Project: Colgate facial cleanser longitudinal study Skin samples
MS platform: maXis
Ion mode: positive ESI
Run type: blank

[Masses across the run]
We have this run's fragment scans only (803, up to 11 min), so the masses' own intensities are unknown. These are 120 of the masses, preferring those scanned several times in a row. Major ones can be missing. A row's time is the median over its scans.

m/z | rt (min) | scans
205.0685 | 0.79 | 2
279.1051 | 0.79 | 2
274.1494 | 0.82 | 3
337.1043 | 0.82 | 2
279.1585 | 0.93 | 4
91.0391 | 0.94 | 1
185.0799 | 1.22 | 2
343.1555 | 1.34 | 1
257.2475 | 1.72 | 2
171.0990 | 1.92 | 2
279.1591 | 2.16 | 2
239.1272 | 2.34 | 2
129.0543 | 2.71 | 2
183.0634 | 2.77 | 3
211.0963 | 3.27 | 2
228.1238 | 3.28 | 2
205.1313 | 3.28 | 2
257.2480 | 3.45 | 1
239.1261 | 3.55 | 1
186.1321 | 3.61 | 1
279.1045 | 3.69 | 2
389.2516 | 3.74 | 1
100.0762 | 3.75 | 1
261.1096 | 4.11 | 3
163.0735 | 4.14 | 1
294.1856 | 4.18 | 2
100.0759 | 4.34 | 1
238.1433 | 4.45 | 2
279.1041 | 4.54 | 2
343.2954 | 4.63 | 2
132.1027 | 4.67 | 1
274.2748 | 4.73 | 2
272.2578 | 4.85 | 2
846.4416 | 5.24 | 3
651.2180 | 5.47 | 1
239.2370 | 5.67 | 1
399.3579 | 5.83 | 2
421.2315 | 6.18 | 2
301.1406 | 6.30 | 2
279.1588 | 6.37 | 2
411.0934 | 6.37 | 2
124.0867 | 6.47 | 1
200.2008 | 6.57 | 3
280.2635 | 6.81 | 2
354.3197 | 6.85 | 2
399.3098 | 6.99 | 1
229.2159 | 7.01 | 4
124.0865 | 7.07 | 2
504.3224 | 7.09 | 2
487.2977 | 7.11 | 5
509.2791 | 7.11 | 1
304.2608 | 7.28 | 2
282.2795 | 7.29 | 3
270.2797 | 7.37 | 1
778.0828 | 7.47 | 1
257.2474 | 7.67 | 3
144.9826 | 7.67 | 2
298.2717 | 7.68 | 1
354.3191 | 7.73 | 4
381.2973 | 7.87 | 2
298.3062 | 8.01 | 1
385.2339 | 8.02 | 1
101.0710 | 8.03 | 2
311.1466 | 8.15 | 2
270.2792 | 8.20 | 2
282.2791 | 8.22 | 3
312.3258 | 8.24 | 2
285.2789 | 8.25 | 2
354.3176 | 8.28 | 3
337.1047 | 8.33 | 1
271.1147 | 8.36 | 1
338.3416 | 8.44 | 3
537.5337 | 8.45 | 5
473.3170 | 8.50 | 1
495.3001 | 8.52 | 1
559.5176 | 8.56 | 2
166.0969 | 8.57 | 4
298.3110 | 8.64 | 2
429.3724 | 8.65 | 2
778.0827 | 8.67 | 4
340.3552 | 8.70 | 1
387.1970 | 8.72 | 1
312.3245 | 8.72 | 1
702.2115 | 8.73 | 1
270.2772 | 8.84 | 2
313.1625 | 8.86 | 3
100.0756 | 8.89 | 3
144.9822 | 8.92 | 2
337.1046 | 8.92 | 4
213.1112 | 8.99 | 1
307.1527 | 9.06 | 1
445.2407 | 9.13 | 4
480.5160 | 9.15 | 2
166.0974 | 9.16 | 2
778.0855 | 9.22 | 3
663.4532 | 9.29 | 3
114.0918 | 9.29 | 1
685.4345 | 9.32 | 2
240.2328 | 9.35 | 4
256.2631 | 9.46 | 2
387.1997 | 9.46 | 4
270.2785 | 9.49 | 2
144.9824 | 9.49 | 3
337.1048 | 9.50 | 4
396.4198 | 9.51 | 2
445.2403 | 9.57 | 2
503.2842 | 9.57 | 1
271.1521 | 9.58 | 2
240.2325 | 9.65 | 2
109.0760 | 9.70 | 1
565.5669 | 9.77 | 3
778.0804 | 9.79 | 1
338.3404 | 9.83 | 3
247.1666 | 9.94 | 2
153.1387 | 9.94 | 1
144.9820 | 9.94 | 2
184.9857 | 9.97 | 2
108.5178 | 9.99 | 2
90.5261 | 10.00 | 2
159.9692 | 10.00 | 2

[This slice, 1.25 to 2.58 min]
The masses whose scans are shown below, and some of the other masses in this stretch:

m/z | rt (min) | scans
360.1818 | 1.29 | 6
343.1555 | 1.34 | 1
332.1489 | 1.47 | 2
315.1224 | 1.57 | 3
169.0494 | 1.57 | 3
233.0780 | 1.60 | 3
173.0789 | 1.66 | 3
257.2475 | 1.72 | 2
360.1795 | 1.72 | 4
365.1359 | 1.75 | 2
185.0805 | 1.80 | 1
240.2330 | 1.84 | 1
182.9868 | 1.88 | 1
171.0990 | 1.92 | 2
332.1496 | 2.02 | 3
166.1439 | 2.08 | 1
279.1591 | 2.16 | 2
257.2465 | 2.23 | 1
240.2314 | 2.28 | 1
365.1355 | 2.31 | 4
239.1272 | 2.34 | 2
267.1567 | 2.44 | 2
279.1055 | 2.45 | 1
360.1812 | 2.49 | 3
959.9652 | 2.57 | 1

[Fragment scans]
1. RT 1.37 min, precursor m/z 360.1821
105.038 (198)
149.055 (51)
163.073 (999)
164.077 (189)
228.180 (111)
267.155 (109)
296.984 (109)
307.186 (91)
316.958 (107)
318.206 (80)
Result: Tentative composition C20H26NO5+. A better scan would help confirm this. Much of the strong signal is not assigned to this ion.

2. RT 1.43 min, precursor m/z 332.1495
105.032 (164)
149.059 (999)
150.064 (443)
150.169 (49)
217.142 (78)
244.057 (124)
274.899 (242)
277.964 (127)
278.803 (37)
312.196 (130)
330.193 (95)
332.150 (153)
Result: The ion is C18H22NO5+. A better scan would help confirm this.
Peak formulas, by exact mass: m/z 332.150 C18H22NO5+ precursor | m/z 149.059 C9H9O2+ | m/z 105.032 C7H5O+

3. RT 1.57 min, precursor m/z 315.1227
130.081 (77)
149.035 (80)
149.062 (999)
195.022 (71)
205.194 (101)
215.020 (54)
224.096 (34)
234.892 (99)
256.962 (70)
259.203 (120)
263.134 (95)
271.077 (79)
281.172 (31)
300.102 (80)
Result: The ion is C18H19O5+. A better scan would help confirm this. Much of the strong signal is not assigned to this ion.

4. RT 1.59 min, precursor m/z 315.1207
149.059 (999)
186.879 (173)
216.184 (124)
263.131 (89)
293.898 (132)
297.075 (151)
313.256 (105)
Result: [M+H]+ of C18H18O5; best candidate, uncertain: Diethylene glycol dibenzoate, O=C(OCCOCCOC(=O)c1ccccc1)c1ccccc1. A better scan would help confirm this.
Structure candidates for C18H18O5 [M+H]+, most likely first: Diethylene glycol dibenzoate, O=C(OCCOCCOC(=O)c1ccccc1)c1ccccc1 69% | not listed 31%
Peak formulas, by exact mass: m/z 149.059 C9H9O2+

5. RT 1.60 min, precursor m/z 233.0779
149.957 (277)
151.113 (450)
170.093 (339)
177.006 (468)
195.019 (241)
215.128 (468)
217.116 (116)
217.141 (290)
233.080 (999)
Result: Tentative composition C11H14NaO4+. A better scan would help confirm this. Much of the strong signal is not assigned to this ion.

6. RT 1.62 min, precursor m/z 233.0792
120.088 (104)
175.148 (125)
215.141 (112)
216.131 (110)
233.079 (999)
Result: Tentative composition C11H14NaO4+. A better scan would help confirm this.

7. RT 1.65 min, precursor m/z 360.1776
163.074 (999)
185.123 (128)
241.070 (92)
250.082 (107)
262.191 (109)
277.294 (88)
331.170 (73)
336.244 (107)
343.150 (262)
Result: Tentative composition C20H26NO5+. This ion alone may not settle the call.
Peak formulas, by exact mass: m/z 163.074 C10H11O2+

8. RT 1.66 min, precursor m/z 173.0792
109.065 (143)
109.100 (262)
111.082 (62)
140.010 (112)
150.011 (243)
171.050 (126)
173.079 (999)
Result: Tentative composition C6H14NaO4+. A better scan would help confirm this.

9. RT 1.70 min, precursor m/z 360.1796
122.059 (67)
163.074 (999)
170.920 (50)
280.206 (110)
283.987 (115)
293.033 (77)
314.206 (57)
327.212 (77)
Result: Tentative composition C20H26NO5+.
Peak formulas, by exact mass: m/z 163.074 C10H11O2+ | m/z 122.059 C7H8NO+

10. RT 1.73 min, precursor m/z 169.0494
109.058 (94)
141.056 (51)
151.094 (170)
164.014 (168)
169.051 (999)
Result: Tentative composition C8H9O4+. A better scan would help confirm this.

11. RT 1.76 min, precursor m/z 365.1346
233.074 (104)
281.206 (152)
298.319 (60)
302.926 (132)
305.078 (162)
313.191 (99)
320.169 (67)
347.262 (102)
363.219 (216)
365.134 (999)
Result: Tentative composition C20H22NaO5+. This ion alone may not settle the call.

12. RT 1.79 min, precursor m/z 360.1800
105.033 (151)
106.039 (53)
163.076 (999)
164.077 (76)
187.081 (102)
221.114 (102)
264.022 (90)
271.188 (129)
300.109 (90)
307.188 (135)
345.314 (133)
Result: Tentative composition C20H26NO5+. This ion alone may not settle the call.
Peak formulas, by exact mass: m/z 163.076 C10H11O2+ | m/z 105.033 C7H5O+

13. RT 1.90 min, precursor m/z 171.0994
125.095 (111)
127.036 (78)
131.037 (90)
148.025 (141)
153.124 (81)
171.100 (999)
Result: Tentative composition C7H16NaO3+. A better scan would help confirm this.

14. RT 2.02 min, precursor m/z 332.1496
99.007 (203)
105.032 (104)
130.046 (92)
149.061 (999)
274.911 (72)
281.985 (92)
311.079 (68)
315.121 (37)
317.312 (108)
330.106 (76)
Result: The ion is C18H22NO5+. A better scan would help confirm this.

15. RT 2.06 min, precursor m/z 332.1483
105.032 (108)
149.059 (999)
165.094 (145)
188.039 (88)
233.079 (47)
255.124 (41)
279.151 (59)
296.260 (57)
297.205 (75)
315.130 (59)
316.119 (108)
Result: [M+NH4]+ of C18H18O5; probably Diethylene glycol dibenzoate, O=C(OCCOCCOC(=O)c1ccccc1)c1ccccc1 or a near isomer.
Structure candidates for C18H18O5 [M+NH4]+, most likely first: Diethylene glycol dibenzoate, O=C(OCCOCCOC(=O)c1ccccc1)c1ccccc1 46% | not listed 54%
Peak formulas, by exact mass: m/z 316.119 C17H18NO5+ loss of CH4 | m/z 255.124 C13H19O5+ loss of C5H3N | m/z 233.079 C13H13O4+ loss of C5H9NO | m/z 149.059 C9H9O2+ | m/z 105.032 C7H5O+

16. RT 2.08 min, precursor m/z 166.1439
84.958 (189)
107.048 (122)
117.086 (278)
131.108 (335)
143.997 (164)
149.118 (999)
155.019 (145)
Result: Precursor loses NH3 to 149.118, H2O + NH3 to 131.108.

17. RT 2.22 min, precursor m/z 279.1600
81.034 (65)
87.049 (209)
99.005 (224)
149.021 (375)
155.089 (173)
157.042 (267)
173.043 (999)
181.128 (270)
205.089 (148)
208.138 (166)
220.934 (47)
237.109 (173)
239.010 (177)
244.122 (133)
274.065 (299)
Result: Tentative composition C16H23O4+. A better scan would help confirm this. Much of the strong signal is not assigned to this ion.

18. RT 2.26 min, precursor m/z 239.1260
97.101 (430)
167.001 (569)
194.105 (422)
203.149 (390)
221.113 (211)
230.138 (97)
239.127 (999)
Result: Precursor loses HCl to 203.149, CH3NO to 194.105. Fragments with one fitting formula: 97.101 C7H13+.

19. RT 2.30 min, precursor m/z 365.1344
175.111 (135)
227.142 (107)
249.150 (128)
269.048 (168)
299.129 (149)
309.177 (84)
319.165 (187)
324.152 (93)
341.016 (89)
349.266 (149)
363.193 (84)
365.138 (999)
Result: The ion is C20H22NaO5+. This ion alone may not settle the call.

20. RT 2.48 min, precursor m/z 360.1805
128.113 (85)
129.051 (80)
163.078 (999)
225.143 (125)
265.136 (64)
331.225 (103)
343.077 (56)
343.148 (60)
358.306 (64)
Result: Tentative composition C20H26NO5+. This ion alone may not settle the call. Much of the strong signal is not assigned to this ion.

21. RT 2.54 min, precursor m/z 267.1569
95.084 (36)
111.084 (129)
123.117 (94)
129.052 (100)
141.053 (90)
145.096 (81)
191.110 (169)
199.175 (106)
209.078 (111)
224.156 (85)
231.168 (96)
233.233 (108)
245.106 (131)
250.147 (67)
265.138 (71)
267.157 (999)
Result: Tentative composition C15H23O4+. A better scan would help confirm this.

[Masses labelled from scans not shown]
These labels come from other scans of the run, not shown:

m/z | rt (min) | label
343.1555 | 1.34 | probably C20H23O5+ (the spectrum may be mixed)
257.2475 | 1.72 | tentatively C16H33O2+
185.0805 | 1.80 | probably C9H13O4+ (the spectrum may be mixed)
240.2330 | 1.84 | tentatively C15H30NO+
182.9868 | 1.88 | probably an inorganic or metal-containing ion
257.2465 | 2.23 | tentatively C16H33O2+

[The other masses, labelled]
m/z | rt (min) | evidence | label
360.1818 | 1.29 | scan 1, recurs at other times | tentatively C20H26NO5+ (the spectrum may be mixed) (perhaps background, or a peak's tail)
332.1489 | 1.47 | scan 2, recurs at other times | probably C18H22NO5+ (perhaps background, or a peak's tail)
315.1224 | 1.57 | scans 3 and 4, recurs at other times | tentatively Diethylene glycol dibenzoate, C18H18O5 [M+H]+, usually a lab contaminant (perhaps background, or a peak's tail)
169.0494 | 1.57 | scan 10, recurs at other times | tentatively C8H9O4+ (perhaps background, or a peak's tail)
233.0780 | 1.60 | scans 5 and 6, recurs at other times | tentatively C11H14NaO4+ (the spectrum may be mixed) (perhaps background, or a peak's tail)
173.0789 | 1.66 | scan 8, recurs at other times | tentatively C6H14NaO4+ (perhaps background, or a peak's tail)
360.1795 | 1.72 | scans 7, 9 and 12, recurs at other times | tentatively C20H26NO5+ (perhaps background, or a peak's tail)
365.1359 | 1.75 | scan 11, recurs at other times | tentatively C20H22NaO5+ (perhaps background, or a peak's tail)
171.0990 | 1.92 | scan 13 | tentatively C7H16NaO3+
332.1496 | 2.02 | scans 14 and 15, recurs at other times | likely Diethylene glycol dibenzoate or an isomer, C18H18O5 [M+NH4]+, usually a lab contaminant (perhaps background, or a peak's tail)
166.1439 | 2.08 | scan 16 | unknown
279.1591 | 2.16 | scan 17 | tentatively C16H23O4+ (the spectrum may be mixed)
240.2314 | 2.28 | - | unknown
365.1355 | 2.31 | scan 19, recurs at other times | probably C20H22NaO5+ (perhaps background, or a peak's tail)
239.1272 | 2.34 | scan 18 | unknown
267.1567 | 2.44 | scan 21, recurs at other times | tentatively C15H23O4+ (perhaps background, or a peak's tail)
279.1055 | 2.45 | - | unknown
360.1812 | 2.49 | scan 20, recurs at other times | tentatively C20H26NO5+ (the spectrum may be mixed) (perhaps background, or a peak's tail)
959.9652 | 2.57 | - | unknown